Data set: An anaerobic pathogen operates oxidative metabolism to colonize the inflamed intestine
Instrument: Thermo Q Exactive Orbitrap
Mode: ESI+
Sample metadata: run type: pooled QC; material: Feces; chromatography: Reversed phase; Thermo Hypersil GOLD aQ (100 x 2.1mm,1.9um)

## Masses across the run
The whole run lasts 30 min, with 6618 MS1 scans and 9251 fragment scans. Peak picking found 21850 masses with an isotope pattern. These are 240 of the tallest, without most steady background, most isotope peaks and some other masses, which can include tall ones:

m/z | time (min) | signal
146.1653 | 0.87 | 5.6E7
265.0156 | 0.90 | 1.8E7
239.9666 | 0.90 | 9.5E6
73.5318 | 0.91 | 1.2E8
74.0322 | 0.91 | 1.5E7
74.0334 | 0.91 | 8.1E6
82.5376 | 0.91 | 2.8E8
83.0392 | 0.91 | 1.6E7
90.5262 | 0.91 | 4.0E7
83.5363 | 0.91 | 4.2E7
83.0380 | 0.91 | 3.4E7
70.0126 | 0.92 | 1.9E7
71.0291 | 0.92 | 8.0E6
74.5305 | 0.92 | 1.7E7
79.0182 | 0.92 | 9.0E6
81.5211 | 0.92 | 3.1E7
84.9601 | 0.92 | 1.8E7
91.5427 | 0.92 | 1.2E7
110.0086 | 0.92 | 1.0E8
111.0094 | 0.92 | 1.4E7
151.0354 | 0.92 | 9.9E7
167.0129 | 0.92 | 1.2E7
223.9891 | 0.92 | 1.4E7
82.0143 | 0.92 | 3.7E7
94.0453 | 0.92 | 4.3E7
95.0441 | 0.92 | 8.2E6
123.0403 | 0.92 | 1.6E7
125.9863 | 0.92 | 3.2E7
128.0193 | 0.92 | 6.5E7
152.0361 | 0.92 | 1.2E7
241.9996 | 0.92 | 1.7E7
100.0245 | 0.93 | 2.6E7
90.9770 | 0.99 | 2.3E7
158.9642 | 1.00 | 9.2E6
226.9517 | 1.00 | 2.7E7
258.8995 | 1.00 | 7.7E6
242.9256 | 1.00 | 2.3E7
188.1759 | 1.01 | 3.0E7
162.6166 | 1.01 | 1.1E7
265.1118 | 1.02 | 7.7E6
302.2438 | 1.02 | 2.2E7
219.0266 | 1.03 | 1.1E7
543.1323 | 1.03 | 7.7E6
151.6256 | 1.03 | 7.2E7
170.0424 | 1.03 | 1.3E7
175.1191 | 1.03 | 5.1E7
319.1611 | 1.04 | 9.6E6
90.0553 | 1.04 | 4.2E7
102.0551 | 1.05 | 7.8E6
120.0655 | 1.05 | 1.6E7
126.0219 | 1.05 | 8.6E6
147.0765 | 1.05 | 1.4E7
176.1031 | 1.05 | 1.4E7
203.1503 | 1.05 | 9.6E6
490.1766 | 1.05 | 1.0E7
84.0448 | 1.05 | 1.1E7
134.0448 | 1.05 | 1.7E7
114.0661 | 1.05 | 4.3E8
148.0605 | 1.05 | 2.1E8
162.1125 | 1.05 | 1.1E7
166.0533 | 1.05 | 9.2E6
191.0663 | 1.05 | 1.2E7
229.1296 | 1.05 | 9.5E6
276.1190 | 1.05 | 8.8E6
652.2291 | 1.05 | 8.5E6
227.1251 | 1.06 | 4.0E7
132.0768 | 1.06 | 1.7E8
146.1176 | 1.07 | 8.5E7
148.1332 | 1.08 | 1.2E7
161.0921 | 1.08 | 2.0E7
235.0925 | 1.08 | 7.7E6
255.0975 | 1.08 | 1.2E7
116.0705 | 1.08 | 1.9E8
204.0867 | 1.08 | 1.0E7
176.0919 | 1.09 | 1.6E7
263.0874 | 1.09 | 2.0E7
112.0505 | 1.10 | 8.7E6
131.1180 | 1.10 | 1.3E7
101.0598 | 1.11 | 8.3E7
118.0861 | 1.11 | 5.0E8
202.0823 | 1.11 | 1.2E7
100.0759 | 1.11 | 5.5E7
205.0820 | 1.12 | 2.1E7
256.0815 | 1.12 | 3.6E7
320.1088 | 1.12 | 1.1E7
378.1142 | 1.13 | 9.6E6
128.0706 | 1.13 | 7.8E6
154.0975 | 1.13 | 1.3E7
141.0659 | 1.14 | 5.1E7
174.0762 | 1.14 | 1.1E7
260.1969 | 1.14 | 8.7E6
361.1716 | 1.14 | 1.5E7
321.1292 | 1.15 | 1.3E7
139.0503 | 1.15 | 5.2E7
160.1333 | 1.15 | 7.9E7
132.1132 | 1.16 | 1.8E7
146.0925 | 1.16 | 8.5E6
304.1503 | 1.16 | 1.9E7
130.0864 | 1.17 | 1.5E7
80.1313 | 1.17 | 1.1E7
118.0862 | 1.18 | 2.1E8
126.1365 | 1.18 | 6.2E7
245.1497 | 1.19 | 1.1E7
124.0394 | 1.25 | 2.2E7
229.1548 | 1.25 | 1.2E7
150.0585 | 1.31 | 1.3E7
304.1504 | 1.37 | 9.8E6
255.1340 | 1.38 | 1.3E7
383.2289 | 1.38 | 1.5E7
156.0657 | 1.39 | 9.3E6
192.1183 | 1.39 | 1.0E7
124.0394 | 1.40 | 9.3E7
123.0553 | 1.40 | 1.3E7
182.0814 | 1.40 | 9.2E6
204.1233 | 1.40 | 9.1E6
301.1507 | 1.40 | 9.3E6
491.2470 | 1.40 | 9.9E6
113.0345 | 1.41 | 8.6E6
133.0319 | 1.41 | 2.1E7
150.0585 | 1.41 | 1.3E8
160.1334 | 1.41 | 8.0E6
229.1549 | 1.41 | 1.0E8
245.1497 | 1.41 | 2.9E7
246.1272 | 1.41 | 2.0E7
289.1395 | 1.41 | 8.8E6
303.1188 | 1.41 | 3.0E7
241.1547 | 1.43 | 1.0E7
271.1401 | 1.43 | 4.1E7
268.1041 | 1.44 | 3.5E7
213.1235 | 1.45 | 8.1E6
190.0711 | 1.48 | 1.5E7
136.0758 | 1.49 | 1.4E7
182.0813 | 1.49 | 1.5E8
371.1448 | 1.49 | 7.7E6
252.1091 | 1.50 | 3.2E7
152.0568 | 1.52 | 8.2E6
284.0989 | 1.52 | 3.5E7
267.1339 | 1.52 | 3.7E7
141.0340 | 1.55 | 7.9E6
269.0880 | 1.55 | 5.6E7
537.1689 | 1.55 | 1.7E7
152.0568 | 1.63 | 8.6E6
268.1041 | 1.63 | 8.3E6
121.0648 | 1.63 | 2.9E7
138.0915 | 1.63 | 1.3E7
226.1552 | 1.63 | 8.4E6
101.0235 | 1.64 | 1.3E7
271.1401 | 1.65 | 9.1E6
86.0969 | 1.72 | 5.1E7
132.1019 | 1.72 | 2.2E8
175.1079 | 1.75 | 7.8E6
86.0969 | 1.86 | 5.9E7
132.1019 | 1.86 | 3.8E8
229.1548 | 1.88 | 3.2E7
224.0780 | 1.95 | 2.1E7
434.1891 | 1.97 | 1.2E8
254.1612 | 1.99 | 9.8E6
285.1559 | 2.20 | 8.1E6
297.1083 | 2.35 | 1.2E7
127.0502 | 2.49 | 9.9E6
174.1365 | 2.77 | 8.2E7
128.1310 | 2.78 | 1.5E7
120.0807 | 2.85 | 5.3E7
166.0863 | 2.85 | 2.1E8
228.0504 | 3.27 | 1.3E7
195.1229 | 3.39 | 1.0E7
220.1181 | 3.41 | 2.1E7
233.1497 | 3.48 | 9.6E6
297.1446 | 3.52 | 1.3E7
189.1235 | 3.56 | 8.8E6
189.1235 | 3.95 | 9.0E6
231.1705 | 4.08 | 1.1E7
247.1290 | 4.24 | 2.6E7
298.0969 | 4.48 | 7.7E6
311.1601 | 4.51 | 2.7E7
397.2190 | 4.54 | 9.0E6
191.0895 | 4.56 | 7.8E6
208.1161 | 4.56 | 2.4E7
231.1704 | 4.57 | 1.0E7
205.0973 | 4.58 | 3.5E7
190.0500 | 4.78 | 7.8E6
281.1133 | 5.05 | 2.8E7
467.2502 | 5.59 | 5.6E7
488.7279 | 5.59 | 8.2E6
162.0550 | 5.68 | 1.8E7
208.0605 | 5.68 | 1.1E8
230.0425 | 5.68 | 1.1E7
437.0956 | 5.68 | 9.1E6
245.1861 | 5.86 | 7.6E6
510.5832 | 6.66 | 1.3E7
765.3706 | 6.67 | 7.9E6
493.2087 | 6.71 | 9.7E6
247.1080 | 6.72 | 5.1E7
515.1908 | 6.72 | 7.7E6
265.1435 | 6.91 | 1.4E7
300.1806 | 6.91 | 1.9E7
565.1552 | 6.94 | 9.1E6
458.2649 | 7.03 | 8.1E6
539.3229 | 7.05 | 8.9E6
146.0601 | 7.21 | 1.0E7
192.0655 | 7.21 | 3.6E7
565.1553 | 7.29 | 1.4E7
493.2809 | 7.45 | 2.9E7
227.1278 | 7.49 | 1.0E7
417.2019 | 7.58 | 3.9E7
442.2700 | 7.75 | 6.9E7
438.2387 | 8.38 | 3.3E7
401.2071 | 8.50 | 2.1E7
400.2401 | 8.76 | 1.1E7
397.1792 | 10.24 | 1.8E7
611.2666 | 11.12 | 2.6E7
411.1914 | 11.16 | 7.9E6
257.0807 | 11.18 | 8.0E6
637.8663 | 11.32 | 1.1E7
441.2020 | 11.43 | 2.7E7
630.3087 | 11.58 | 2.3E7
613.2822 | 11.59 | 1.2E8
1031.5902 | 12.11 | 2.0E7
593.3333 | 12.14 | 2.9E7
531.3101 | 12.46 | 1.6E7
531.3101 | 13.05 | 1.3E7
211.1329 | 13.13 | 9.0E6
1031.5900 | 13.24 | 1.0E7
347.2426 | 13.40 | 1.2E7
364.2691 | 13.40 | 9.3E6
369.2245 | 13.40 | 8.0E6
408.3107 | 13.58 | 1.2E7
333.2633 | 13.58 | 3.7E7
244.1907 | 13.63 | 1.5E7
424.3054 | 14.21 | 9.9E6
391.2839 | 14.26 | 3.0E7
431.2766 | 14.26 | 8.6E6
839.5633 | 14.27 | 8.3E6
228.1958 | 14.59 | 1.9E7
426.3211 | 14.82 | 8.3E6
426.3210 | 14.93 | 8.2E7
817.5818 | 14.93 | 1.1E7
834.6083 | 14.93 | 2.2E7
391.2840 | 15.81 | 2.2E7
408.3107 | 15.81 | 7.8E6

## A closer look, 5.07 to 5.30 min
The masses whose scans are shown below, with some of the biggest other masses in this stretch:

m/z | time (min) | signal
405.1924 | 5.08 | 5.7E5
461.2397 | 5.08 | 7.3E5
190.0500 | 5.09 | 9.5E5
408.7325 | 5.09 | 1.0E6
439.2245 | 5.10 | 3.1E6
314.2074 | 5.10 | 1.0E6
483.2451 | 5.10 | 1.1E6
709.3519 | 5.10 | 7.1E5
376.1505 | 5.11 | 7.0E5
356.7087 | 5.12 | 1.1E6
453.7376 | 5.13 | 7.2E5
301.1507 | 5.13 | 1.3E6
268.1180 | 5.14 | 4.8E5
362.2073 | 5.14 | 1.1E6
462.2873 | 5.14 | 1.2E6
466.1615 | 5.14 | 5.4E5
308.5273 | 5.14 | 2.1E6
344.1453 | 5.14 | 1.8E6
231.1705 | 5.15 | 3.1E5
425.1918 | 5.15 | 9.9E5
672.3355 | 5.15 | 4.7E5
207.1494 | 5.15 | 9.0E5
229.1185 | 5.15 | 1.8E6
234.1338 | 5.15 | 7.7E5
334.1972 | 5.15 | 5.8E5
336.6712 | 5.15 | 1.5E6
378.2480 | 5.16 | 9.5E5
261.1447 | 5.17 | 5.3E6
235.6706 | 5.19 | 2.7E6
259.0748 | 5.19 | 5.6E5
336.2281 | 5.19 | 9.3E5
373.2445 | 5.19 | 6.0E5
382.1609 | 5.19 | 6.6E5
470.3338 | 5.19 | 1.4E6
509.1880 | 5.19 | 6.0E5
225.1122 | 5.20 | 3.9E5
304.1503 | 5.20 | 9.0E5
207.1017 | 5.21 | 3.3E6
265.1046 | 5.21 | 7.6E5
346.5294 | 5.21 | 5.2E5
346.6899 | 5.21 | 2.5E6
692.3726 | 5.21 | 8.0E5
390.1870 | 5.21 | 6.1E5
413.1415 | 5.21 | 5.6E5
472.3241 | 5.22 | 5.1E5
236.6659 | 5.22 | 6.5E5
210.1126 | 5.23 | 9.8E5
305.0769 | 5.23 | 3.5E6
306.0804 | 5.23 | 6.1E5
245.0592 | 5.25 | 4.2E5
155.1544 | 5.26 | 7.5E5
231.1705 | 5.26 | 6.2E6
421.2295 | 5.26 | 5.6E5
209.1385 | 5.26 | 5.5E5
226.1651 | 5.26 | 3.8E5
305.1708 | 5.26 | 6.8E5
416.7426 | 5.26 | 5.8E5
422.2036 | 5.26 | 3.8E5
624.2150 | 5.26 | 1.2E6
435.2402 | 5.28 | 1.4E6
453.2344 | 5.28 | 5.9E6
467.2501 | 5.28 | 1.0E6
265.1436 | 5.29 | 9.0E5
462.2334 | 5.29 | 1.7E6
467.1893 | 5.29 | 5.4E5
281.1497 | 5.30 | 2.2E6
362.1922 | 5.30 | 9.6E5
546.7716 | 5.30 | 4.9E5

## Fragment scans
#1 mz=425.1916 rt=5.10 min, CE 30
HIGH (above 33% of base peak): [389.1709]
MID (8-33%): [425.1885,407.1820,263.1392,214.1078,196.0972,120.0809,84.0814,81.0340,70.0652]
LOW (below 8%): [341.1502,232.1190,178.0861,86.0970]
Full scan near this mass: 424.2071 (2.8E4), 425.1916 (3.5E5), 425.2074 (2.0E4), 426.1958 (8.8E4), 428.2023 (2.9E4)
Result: C20H29N2O8+; most likely C20H28N2O8 as [M+H]+. No structure assigned. Estimated probability 0.99. Class: Carboxylic acids and derivatives.
Chance of each structure for C20H28N2O8 [M+H]+:
  O=C(O)C(Cc1ccccc1)NC(=O)C1CCCN1CC(=O)C(O)C(O)C(O)CO (in silico) (0.10)
  O=C(O)C(Cc1ccccc1)NC(=O)C1CCCN1CC1(O)OC(CO)C(O)C1O (in silico) (0.09)
  other (0.81)
Peak assignments:
  70.0652 C4H8N+
  81.0340 C5H5O+
  84.0814 C5H10N+
  86.0970 C5H12N+
  120.0809 C8H10N+
  178.0861 C10H12NO2+
  196.0972 C10H14NO3+
  214.1078 C10H16NO4+
  232.1190 C10H18NO5+
  263.1392 C14H19N2O3+
  389.1709 C20H25N2O6+ loss of 2 H2O
  407.1820 C20H27N2O7+ loss of H2O
  425.1885 C20H29N2O8+ (precursor)

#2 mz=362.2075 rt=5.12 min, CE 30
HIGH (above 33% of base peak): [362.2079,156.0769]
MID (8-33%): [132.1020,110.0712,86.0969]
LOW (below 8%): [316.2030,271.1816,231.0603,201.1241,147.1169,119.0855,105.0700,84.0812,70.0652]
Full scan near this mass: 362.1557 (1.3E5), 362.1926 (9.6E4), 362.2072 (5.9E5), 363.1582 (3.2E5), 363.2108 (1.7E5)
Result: Best ion formula, uncertain: C19H28N3O4+. Estimated probability 0.68.
Peak assignments:
  70.0652 C4H8N+
  84.0812 C5H10N+
  86.0969 C5H12N+
  105.0700 C8H9+
  110.0712 C5H8N3+
  119.0855 C9H11+
  132.1020 C6H14NO2+
  147.1169 C11H15+
  156.0769 C6H10N3O2+
  201.1241 C9H17N2O3+
  271.1816 C17H23N2O+ loss of C2H5NO3
  316.2030 C18H26N3O2+ loss of CH2O2
  362.2079 C19H28N3O4+ (precursor)

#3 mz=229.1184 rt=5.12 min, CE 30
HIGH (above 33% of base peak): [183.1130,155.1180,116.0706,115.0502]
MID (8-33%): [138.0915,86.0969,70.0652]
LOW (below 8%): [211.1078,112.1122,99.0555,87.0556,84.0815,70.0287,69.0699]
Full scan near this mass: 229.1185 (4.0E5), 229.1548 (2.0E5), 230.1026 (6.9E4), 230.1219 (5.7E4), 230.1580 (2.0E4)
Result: C10H17N2O4+; most likely C10H16N2O4 as [M+H]+. No structure assigned. Estimated probability 0.96. Class: Carboxylic acids and derivatives.
Peak assignments:
  69.0699 C5H9+
  70.0287 C3H4NO+
  70.0652 C4H8N+
  86.0969 C5H12N+
  99.0555 C4H7N2O+
  115.0502 C4H7N2O2+
  116.0706 C5H10NO2+
  138.0915 C8H12NO+ loss of C2H5NO3
  155.1180 C8H15N2O+ loss of C2H2O3
  183.1130 C9H15N2O2+ loss of CH2O2
  211.1078 C10H15N2O3+ loss of H2O

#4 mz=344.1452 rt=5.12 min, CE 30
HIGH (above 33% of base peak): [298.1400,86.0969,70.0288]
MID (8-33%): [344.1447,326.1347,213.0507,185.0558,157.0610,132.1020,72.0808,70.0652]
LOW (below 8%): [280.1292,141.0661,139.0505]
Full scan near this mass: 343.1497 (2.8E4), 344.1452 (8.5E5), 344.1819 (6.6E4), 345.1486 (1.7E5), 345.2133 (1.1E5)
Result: The ion is C14H22N3O7+. This ion alone may not settle the call. Estimated probability 0.95.
Peak assignments:
  70.0288 C3H4NO+
  70.0652 C4H8N+
  72.0808 C4H10N+
  86.0969 C5H12N+
  132.1020 C6H14NO2+
  139.0505 C6H7N2O2+
  141.0661 C6H9N2O2+
  157.0610 C6H9N2O3+
  185.0558 C7H9N2O4+
  213.0507 C8H9N2O5+
  280.1292 C13H18N3O4+ loss of CH2O2 + H2O
  298.1400 C13H20N3O5+ loss of CH2O2
  326.1347 C14H20N3O6+ loss of H2O
  344.1447 C14H22N3O7+ (precursor)

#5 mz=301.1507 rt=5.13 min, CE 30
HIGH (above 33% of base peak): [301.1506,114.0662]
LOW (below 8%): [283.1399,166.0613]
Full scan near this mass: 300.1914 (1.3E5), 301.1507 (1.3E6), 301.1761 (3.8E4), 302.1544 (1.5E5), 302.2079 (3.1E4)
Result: C12H21N4O5+; most likely C12H20N4O5 as [M+H]+. No structure assigned. Estimated probability 0.84.
Peak assignments:
  114.0662 C4H8N3O+
  166.0613 C7H8N3O2+
  283.1399 C12H19N4O4+ loss of H2O
  301.1506 C12H21N4O5+ (precursor)

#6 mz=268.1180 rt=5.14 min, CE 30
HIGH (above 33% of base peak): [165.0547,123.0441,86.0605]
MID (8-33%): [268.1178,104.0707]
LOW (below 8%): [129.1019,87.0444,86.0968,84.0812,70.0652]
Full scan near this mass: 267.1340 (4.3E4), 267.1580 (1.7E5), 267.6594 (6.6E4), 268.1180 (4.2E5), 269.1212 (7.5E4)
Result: C13H18NO5+; most likely C13H17NO5 as [M+H]+. No structure assigned. Estimated probability 0.99. Class: Carboxylic acids and derivatives.
Chance of each structure for C13H17NO5 [M+H]+:
  O=C(O)CCCNC(=O)CCc1ccc(O)c(O)c1 (in silico) (0.22)
  other (0.78)
Peak assignments:
  84.0812 C5H10N+
  86.0605 C4H8NO+
  87.0444 C4H7O2+
  104.0707 C4H10NO2+
  123.0441 C7H7O2+
  165.0547 C9H9O3+
  268.1178 C13H18NO5+ (precursor)

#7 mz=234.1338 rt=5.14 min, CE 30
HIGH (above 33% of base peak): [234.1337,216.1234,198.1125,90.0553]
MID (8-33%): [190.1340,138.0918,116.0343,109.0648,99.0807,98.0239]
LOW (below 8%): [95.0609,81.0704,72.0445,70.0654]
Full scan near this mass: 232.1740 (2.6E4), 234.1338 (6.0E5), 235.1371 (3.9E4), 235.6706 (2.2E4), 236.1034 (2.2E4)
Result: C10H20NO5+; most likely C10H19NO5 as [M+H]+. No structure assigned. Estimated probability 0.97.
Chance of each structure for C10H19NO5 [M+H]+:
  CC(O)C(C)(C)C(O)C(=O)NCCC(=O)O (0.20)
  CCC(C)(CO)C(O)C(=O)NCCC(=O)O (in silico) (0.10)
  CC(C)(CCO)C(O)C(=O)NCCC(=O)O (0.03)
  other (0.67)
Peak assignments:
  70.0654 C4H8N+
  72.0445 C3H6NO+
  81.0704 C6H9+
  90.0553 C3H8NO2+
  98.0239 C4H4NO2+
  99.0807 C6H11O+
  109.0648 C7H9O+
  116.0343 C4H6NO3+
  138.0918 C8H12NO+
  198.1125 C10H16NO3+ loss of 2 H2O
  216.1234 C10H18NO4+ loss of H2O
  234.1337 C10H20NO5+ (precursor)

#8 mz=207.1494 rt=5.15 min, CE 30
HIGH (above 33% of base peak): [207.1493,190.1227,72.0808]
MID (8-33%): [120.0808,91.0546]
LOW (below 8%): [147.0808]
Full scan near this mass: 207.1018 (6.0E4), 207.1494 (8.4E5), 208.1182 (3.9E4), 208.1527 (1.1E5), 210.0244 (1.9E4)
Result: C12H19N2O+; most likely C12H18N2O as [M+H]+. No structure assigned. Estimated probability 0.99. Class: Benzene and substituted derivatives.
Chance of each structure for C12H18N2O [M+H]+:
  N-(4-aminobutyl)-2-phenylacetamide, NCCCCNC(=O)Cc1ccccc1 (in silico) (0.22)
  other (0.78)
Peak assignments:
  72.0808 C4H10N+
  91.0546 C7H7+
  120.0808 C8H10N+ loss of C4H9NO
  147.0808 C10H11O+ loss of C2H8N2
  190.1227 C12H16NO+ loss of NH3
  207.1493 C12H19N2O+ (precursor)

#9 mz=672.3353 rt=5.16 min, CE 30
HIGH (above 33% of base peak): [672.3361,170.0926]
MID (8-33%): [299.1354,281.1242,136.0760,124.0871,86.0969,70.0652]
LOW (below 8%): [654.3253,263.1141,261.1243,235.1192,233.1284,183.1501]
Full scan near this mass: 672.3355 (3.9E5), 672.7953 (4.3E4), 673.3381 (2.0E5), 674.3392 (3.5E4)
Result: C32H46N7O9+; most likely C32H45N7O9 as [M+H]+. No structure assigned. Estimated probability 0.97.
Peak assignments:
  70.0652 C4H8N+
  86.0969 C5H12N+
  124.0871 C6H10N3+
  136.0760 C8H10NO+
  170.0926 C7H12N3O2+
  183.1501 C10H19N2O+
  233.1284 C13H17N2O2+
  235.1192 C11H15N4O2+
  261.1243 C14H17N2O3+
  263.1141 C12H15N4O3+
  299.1354 C12H19N4O5+
  654.3253 C32H44N7O8+ loss of H2O
  672.3361 C32H46N7O9+ (precursor)

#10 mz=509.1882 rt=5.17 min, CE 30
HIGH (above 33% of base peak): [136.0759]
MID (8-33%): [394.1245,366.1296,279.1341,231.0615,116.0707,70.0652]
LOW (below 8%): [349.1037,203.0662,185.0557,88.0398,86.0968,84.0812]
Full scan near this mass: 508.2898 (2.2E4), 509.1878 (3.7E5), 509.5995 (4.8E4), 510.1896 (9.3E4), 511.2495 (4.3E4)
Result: C22H29N4O10+; most likely C22H28N4O10 as [M+H]+. No structure assigned. Estimated probability 0.99.
Chance of each structure for C22H28N4O10 [M+H]+:
  NC(CC(=O)O)C(=O)NC(CC(=O)O)C(=O)NC(Cc1ccc(O)cc1)C(=O)N1CCCC1C(=O)O (in silico) (0.22)
  other (0.78)
Peak assignments:
  70.0652 C4H8N+
  116.0707 C5H10NO2+
  136.0759 C8H10NO+
  185.0557 C7H9N2O4+
  231.0615 C8H11N2O6+
  279.1341 C14H19N2O4+
  349.1037 C16H17N2O7+
  366.1296 C16H20N3O7+
  394.1245 C17H20N3O8+

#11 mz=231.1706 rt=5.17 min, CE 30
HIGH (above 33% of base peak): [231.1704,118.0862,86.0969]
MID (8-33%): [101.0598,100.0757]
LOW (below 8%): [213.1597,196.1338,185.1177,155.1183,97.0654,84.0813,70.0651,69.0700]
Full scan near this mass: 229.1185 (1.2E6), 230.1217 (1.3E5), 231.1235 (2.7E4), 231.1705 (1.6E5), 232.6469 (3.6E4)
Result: C11H23N2O3+; most likely C11H22N2O3 as [M+H]+. No structure assigned. Estimated probability 0.97. Class: Carboxylic acids and derivatives.
Peak assignments:
  70.0651 C4H8N+
  84.0813 C5H10N+
  86.0969 C5H12N+
  100.0757 C5H10NO+
  101.0598 C5H9O2+
  118.0862 C5H12NO2+
  155.1183 C8H15N2O+ loss of C3H8O2
  196.1338 C11H18NO2+ loss of H2O + NH3
  213.1597 C11H21N2O2+ loss of H2O
  231.1704 C11H23N2O3+ (precursor)

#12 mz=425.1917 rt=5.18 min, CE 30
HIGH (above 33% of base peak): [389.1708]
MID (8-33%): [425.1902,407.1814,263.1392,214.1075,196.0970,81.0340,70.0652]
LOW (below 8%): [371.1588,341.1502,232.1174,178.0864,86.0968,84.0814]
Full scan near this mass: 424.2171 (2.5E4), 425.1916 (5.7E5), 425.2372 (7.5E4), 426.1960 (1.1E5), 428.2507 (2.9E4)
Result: C20H29N2O8+; most likely C20H28N2O8 as [M+H]+. No structure assigned. Estimated probability 0.99. Class: Carboxylic acids and derivatives.
Chance of each structure for C20H28N2O8 [M+H]+:
  O=C(O)C(Cc1ccccc1)NC(=O)C1CCCN1CC(=O)C(O)C(O)C(O)CO (in silico) (0.10)
  O=C(O)C(Cc1ccccc1)NC(=O)C1CCCN1CC1(O)OC(CO)C(O)C1O (in silico) (0.09)
  other (0.81)
Peak assignments:
  70.0652 C4H8N+
  81.0340 C5H5O+
  84.0814 C5H10N+
  86.0968 C5H12N+
  178.0864 C10H12NO2+
  196.0970 C10H14NO3+
  214.1075 C10H16NO4+
  232.1174 C10H18NO5+
  263.1392 C14H19N2O3+
  341.1502 C19H21N2O4+
  389.1708 C20H25N2O6+ loss of 2 H2O
  407.1814 C20H27N2O7+ loss of H2O
  425.1902 C20H29N2O8+ (precursor)

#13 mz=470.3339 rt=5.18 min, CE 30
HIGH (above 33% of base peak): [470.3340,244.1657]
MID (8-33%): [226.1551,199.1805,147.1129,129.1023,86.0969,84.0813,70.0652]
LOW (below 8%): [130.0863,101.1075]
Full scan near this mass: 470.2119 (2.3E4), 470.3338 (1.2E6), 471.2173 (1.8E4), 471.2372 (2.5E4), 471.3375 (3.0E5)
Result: The ion is C23H44N5O5+. Estimated probability 1.00. Class: Polypeptides.
Peak assignments:
  70.0652 C4H8N+
  84.0813 C5H10N+
  86.0969 C5H12N+
  101.1075 C5H13N2+
  129.1023 C6H13N2O+
  130.0863 C6H12NO2+
  147.1129 C6H15N2O2+
  199.1805 C11H23N2O+
  226.1551 C11H20N3O2+
  244.1657 C11H22N3O3+
  470.3340 C23H44N5O5+ (precursor)

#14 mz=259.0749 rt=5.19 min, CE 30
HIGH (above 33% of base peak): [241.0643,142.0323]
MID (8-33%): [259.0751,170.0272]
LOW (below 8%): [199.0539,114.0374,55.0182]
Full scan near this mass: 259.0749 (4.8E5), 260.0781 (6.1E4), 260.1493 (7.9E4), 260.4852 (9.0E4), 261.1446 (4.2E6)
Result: C10H15N2O4S+; most likely C10H14N2O4S as [M+H]+. No structure assigned. Estimated probability 0.96. Class: Carboxylic acids and derivatives.
Peak assignments:
  55.0182 C3H3O+
  114.0374 C5H8NS+
  142.0323 C6H8NOS+
  170.0272 C7H8NO2S+ loss of C3H7NO2
  199.0539 C8H11N2O2S+ loss of C2H4O2
  241.0643 C10H13N2O3S+ loss of H2O
  259.0751 C10H15N2O4S+ (precursor)

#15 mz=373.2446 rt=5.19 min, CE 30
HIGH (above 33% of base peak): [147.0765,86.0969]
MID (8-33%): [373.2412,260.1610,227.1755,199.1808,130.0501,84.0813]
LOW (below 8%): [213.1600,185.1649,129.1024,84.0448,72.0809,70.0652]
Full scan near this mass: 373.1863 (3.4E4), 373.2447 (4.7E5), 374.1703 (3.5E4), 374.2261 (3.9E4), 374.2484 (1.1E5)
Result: C17H33N4O5+; most likely C17H32N4O5 as [M+H]+. No structure assigned. Estimated probability 0.97.
Peak assignments:
  70.0652 C4H8N+
  72.0809 C4H10N+
  84.0448 C4H6NO+
  84.0813 C5H10N+
  86.0969 C5H12N+
  129.1024 C6H13N2O+
  130.0501 C5H8NO3+
  147.0765 C5H11N2O3+
  185.1649 C10H21N2O+
  199.1808 C11H23N2O+
  213.1600 C11H21N2O2+
  227.1755 C12H23N2O2+
  260.1610 C11H22N3O4+
  373.2412 C17H33N4O5+ (precursor)

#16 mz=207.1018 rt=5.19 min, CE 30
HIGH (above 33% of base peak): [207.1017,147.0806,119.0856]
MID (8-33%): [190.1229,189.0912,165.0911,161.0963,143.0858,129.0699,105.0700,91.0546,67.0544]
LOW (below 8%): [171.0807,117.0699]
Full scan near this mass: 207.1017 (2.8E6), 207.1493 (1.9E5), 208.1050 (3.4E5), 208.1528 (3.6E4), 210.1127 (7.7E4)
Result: The ion is C12H15O3+. Estimated probability 1.00.
Peak assignments:
  67.0544 C5H7+
  91.0546 C7H7+
  105.0700 C8H9+
  117.0699 C9H9+ loss of C3H6O3
  119.0856 C9H11+ loss of C3H4O3
  129.0699 C10H9+ loss of C2H6O3
  143.0858 C11H11+ loss of CH2O2 + H2O
  147.0806 C10H11O+ loss of C2H4O2
  161.0963 C11H13O+ loss of CH2O2
  165.0911 C10H13O2+ loss of C2H2O
  171.0807 C12H11O+ loss of 2 H2O
  189.0912 C12H13O2+ loss of H2O
  207.1017 C12H15O3+ (precursor)

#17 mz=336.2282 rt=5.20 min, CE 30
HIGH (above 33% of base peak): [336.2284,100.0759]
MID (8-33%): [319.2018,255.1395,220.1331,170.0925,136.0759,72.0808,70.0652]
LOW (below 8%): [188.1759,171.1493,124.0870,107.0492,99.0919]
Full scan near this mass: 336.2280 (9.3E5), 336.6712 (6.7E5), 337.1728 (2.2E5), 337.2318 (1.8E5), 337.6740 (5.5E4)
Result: C18H30N3O3+; most likely C18H29N3O3 as [M+H]+. No structure assigned. Estimated probability 0.84.
Peak assignments:
  70.0652 C4H8N+
  72.0808 C4H10N+
  99.0919 C5H11N2+
  100.0759 C5H10NO+
  107.0492 C7H7O+
  124.0870 C6H10N3+
  136.0759 C8H10NO+
  170.0925 C7H12N3O2+
  171.1493 C9H19N2O+
  188.1759 C9H22N3O+
  220.1331 C13H18NO2+
  319.2018 C18H27N2O3+ loss of NH3
  336.2284 C18H30N3O3+ (precursor)

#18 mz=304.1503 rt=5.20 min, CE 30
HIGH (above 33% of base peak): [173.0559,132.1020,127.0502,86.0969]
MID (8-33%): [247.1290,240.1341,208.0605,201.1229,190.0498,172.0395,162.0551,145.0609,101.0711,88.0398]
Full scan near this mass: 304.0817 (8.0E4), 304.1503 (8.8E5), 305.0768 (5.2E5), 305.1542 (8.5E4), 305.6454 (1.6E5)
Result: C12H22N3O6+; most likely C12H21N3O6 as [M+H]+. No structure assigned. Estimated probability 0.96.
Chance of each structure for C12H21N3O6 [M+H]+:
  Gly-Asp-Leu, CC(C)CC(NC(=O)C(CC(=O)O)NC(=O)CN)C(=O)O (0.11)
  Gly-Asp-Ile, CCC(C)C(NC(=O)C(CC(=O)O)NC(=O)CN)C(=O)O (0.11)
  other (0.78)
Peak assignments:
  86.0969 C5H12N+
  88.0398 C3H6NO2+
  101.0711 C4H9N2O+
  127.0502 C5H7N2O2+
  132.1020 C6H14NO2+
  145.0609 C5H9N2O3+
  162.0551 C9H8NO2+
  172.0395 C10H6NO2+
  173.0559 C6H9N2O4+
  190.0498 C10H8NO3+
  201.1229 C9H17N2O3+
  208.0605 C10H10NO4+
  240.1341 C11H18N3O3+ loss of CH2O2 + H2O
  247.1290 C10H19N2O5+ loss of C2H3NO

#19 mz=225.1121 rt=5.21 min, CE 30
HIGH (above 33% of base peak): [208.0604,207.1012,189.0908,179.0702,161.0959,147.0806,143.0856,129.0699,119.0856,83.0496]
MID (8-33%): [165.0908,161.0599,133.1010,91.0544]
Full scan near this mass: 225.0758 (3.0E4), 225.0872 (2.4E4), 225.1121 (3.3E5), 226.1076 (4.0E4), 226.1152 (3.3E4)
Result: Best formula C12H16O4 as [M+H]+; not identified further.
Peak assignments:
  83.0496 C5H7O+
  91.0544 C7H7+
  119.0856 C9H11+
  129.0699 C10H9+
  133.1010 C10H13+ loss of C2H4O4
  143.0856 C11H11+
  147.0806 C10H11O+ loss of C2H6O3
  161.0599 C10H9O2+
  161.0959 C11H13O+ loss of CH2O2 + H2O
  165.0908 C10H13O2+ loss of C2H4O2
  179.0702 C10H11O3+ loss of C2H6O
  189.0908 C12H13O2+ loss of 2 H2O
  207.1012 C12H15O3+ loss of H2O

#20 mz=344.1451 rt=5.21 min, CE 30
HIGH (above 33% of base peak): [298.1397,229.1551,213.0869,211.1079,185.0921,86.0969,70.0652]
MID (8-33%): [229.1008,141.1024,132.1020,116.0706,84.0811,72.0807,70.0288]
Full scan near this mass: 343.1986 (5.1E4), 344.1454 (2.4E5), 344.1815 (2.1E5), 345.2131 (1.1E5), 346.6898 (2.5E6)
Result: The ion is C14H22N3O7+. This ion alone may not settle the call. Estimated probability 0.94.
Peak assignments:
  70.0288 C3H4NO+
  70.0652 C4H8N+
  72.0807 C4H10N+
  84.0811 C5H10N+
  86.0969 C5H12N+
  116.0706 C5H10NO2+
  132.1020 C6H14NO2+
  141.1024 C7H13N2O+
  185.0921 C8H13N2O3+
  211.1079 C10H15N2O3+
  213.0869 C9H13N2O4+
  229.1551 C11H21N2O3+
  298.1397 C13H20N3O5+ loss of CH2O2

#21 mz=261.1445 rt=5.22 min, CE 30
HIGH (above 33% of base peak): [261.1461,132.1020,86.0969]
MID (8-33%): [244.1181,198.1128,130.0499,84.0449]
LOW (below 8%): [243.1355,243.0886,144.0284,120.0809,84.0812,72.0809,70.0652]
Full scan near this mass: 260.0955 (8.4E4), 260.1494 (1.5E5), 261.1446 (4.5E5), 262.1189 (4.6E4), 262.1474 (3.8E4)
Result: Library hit: gamma-Glutamylleucine; C11H20N2O5; [M+H]+; C(CC(=O)NC(CC(C)C)C(=O)O)C(N)C(=O)O. A positional isomer or stereoisomer could give the same spectrum. Belongs to Carboxylic acids and derivatives.
Peak assignments:
  84.0449 C4H6NO+
  86.0969 C5H12N+
  130.0499 C5H8NO3+
  132.1020 C6H14NO2+
  198.1128 C10H16NO3+ loss of CH5NO2
  244.1181 C11H18NO5+ loss of NH3
  261.1461 C11H21N2O5+ (precursor)

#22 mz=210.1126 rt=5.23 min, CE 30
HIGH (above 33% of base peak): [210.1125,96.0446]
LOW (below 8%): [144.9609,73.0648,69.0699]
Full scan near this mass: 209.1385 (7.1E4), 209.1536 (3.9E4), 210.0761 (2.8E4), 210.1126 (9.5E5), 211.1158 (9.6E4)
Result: Best ion formula, uncertain: C11H16NO3+. Estimated probability 0.58.
Chance of each structure for C11H15NO3 [M+H]+:
  6-(4-oxo-1-pyridinyl)hexanoic acid, O=C(O)CCCCCn1ccc(=O)cc1 (0.11)
  6-pyridin-3-yloxyhexanoic acid, O=C(O)CCCCCOc1cccnc1 (0.05)
  other (0.84)
Peak assignments:
  69.0699 C5H9+
  73.0648 C4H9O+
  96.0446 C5H6NO+
  210.1125 C11H16NO3+ (precursor)

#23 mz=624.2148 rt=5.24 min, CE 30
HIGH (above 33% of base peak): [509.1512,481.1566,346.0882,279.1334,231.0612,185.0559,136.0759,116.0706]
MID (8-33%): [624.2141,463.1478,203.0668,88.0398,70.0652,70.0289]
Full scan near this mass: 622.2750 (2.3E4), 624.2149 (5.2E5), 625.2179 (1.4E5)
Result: C26H34N5O13+; most likely C26H33N5O13 as [M+H]+. No structure assigned. Estimated probability 0.98.
Peak assignments:
  70.0289 C3H4NO+
  70.0652 C4H8N+
  88.0398 C3H6NO2+
  116.0706 C5H10NO2+
  136.0759 C8H10NO+
  185.0559 C7H9N2O4+
  203.0668 C7H11N2O5+
  231.0612 C8H11N2O6+
  279.1334 C14H19N2O4+
  346.0882 C12H16N3O9+
  481.1566 C20H25N4O10+
  509.1512 C21H25N4O11+
  624.2141 C26H34N5O13+ (precursor)

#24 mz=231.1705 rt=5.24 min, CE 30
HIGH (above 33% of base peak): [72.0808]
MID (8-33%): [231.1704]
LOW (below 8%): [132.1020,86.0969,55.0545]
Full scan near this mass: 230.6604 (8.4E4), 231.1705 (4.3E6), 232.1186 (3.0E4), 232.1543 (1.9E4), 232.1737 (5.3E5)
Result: C11H23N2O3+; most likely C11H22N2O3 as [M+H]+. No structure assigned. Estimated probability 1.00. Class: Carboxylic acids and derivatives.
Chance of each structure for C11H22N2O3 [M+H]+:
  Valylleucine, CC(C)CC(NC(=O)C(N)C(C)C)C(=O)O (0.08)
  ValylIsoleucine, CCC(C)C(NC(=O)C(N)C(C)C)C(=O)O (0.05)
  other (0.87)
Peak assignments:
  55.0545 C4H7+
  72.0808 C4H10N+
  132.1020 C6H14NO2+ loss of C5H9NO
  231.1704 C11H23N2O3+ (precursor)

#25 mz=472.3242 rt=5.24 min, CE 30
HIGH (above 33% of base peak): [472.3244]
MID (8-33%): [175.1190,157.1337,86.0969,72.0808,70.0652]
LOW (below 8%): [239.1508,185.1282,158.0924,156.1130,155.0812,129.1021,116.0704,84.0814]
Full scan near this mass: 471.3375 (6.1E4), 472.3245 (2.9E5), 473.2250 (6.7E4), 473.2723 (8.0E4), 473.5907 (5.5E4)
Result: C21H42N7O5+; most likely C21H41N7O5 as [M+H]+. No structure assigned. Estimated probability 0.92. Class: Polypeptides.
Peak assignments:
  70.0652 C4H8N+
  72.0808 C4H10N+
  84.0814 C5H10N+
  86.0969 C5H12N+
  116.0704 C5H10NO2+
  129.1021 C6H13N2O+
  155.0812 C7H11N2O2+
  156.1130 C7H14N3O+
  157.1337 C8H17N2O+
  158.0924 C6H12N3O2+
  175.1190 C6H15N4O2+
  185.1282 C9H17N2O2+
  239.1508 C11H19N4O2+
  472.3244 C21H42N7O5+ (precursor)

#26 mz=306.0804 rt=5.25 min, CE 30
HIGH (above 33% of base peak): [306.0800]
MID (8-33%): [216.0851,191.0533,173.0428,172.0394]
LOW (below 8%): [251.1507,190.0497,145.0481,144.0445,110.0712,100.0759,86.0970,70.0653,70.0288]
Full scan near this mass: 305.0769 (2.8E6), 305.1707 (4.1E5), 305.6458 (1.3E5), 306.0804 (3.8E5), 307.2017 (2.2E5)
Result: Best ion formula, uncertain: C14H13N2O6+. The selected precursor is its M+1 isotope peak.

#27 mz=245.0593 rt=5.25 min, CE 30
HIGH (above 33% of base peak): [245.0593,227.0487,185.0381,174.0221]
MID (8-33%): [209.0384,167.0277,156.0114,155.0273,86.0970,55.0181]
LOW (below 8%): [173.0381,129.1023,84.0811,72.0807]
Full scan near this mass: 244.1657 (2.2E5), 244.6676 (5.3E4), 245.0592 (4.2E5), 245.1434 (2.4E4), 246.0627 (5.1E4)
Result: C9H13N2O4S+; most likely C9H12N2O4S as [M+H]+. No structure assigned. Estimated probability 0.97.
Peak assignments:
  55.0181 C3H3O+
  84.0811 C5H10N+
  155.0273 C6H7N2OS+ loss of C3H6O3
  156.0114 C6H6NO2S+ loss of C3H7NO2
  167.0277 C7H7N2OS+ loss of C2H6O3
  173.0381 C6H9N2O2S+ loss of C3H4O2
  174.0221 C6H8NO3S+ loss of C3H5NO
  185.0381 C7H9N2O2S+ loss of C2H4O2
  209.0384 C9H9N2O2S+ loss of 2 H2O
  227.0487 C9H11N2O3S+ loss of H2O
  245.0593 C9H13N2O4S+ (precursor)

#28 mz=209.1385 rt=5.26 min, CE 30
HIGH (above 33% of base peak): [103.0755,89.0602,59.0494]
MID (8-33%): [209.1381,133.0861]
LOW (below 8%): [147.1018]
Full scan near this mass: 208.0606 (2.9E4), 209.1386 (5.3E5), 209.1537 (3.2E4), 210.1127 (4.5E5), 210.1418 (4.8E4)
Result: The ion is C9H21O5+. Estimated probability 1.00. Class: Organooxygen compounds.
Peak assignments:
  59.0494 C3H7O+
  89.0602 C4H9O2+
  103.0755 C5H11O2+
  133.0861 C6H13O3+ loss of C3H8O2
  147.1018 C7H15O3+ loss of C2H6O2
  209.1381 C9H21O5+ (precursor)

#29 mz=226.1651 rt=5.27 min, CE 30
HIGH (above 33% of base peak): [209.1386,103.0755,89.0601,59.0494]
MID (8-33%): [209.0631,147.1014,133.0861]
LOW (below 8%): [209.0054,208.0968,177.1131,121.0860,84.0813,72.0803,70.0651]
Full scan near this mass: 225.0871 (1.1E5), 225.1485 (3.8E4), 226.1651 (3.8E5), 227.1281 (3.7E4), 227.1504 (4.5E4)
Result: [M+NH4]+ of C9H20O5; best candidate, uncertain: COCCOCCOCCOCCO. Estimated probability 0.68. Class: Organooxygen compounds.
Chance of each structure for C9H20O5 [M+NH4]+:
  COCCOCCOCCOCCO (0.68)
  other (0.32)
Peak assignments:
  59.0494 C3H7O+
  89.0601 C4H9O2+
  103.0755 C5H11O2+
  133.0861 C6H13O3+
  147.1014 C7H15O3+
  209.1386 C9H21O5+ loss of NH3

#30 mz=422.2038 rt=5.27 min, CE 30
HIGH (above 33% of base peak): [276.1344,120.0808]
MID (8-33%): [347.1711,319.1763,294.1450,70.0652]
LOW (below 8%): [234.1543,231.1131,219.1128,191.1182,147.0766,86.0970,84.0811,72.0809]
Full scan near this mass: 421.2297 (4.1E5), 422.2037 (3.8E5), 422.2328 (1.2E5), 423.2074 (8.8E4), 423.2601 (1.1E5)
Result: C19H28N5O6+; most likely C19H27N5O6 as [M+H]+. No structure assigned. Estimated probability 0.96. Class: Polypeptides.
Peak assignments:
  70.0652 C4H8N+
  72.0809 C4H10N+
  84.0811 C5H10N+
  86.0970 C5H12N+
  120.0808 C8H10N+
  147.0766 C5H11N2O3+
  191.1182 C11H15N2O+
  219.1128 C12H15N2O2+
  231.1131 C13H15N2O2+
  276.1344 C14H18N3O3+
  294.1450 C14H20N3O4+
  319.1763 C16H23N4O3+
  347.1711 C17H23N4O4+ loss of C2H5NO2

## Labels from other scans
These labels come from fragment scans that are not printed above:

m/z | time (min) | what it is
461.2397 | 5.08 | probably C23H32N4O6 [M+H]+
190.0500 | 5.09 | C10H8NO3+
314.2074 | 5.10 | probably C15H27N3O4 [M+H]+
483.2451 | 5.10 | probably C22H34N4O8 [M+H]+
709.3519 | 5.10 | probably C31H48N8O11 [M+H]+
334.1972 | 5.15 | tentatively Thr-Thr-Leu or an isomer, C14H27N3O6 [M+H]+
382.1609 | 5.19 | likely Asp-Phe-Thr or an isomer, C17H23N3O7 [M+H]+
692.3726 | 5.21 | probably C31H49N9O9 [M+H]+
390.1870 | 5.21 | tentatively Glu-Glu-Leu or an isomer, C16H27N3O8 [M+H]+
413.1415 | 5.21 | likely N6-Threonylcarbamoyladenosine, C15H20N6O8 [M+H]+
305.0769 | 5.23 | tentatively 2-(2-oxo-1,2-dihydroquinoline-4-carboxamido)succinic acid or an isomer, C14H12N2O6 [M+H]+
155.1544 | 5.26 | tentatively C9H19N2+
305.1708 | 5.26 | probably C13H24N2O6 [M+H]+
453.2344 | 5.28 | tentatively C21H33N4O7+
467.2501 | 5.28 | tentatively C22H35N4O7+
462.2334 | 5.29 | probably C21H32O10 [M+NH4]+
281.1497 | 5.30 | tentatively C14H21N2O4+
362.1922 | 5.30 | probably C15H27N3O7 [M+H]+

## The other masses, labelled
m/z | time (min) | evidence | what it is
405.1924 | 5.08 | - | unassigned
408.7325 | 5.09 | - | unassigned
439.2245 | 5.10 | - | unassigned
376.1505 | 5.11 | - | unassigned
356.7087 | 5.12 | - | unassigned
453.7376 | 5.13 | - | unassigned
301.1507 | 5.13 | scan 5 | probably C12H20N4O5 [M+H]+
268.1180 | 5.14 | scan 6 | probably C13H17NO5 [M+H]+
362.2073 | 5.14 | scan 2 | tentatively C19H28N3O4+
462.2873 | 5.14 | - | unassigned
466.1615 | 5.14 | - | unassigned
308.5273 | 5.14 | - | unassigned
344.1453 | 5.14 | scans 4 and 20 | probably C14H22N3O7+
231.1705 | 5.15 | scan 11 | probably C11H22N2O3 [M+H]+
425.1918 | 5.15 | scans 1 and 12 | probably C20H28N2O8 [M+H]+
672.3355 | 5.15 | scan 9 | probably C32H45N7O9 [M+H]+
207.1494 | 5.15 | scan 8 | probably C12H18N2O [M+H]+
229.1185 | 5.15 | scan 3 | probably C10H16N2O4 [M+H]+
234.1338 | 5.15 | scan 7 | probably C10H19NO5 [M+H]+
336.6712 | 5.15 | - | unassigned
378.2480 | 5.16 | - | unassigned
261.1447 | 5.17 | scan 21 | putatively gamma-Glutamylleucine or an isomer, C11H20N2O5 [M+H]+
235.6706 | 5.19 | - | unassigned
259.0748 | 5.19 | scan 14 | probably C10H14N2O4S [M+H]+
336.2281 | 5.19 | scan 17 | probably C18H29N3O3 [M+H]+
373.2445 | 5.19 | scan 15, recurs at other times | probably C17H32N4O5 [M+H]+ (perhaps background, or a peak's tail)
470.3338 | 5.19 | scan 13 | C23H44N5O5+
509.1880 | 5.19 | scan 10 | probably C22H28N4O10 [M+H]+
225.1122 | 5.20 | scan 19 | probably C12H16O4 [M+H]+
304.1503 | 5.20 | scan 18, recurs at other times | probably C12H21N3O6 [M+H]+ (perhaps background, or a peak's tail)
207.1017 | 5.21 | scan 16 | C12H15O3+
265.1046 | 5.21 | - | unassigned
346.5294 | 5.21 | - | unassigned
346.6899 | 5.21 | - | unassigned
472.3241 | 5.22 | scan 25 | probably C21H41N7O5 [M+H]+
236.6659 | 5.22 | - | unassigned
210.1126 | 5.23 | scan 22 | tentatively C11H16NO3+
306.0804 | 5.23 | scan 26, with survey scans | probably an isotope peak of 305.0769
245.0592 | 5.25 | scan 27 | probably C9H12N2O4S [M+H]+
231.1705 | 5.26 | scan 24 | probably C11H22N2O3 [M+H]+
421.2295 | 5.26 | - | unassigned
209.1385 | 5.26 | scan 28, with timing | probably [M+H]+ of the molecule that gives 226.1651 (tentatively COCCOCCOCCOCCO), usually a lab contaminant
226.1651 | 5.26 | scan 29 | tentatively COCCOCCOCCOCCO, C9H20O5 [M+NH4]+, usually a lab contaminant
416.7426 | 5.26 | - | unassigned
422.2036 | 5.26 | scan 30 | probably C19H27N5O6 [M+H]+
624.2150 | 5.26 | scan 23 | probably C26H33N5O13 [M+H]+
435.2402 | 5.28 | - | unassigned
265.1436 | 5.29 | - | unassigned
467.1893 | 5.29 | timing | probably [M+Na]+ of the molecule that gives 462.2334 (C21H32O10)
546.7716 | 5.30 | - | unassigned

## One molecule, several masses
- At 5.26 min, 2 masses probably come from one molecule, tentatively COCCOCCOCCOCCO (C9H20O5), usually a lab contaminant: 226.1651 [M+NH4]+ and 209.1385 [M+H]+.
- At 5.29 min, 2 masses probably come from one molecule, C21H32O10: 462.2334 [M+NH4]+ and 467.1893 [M+Na]+.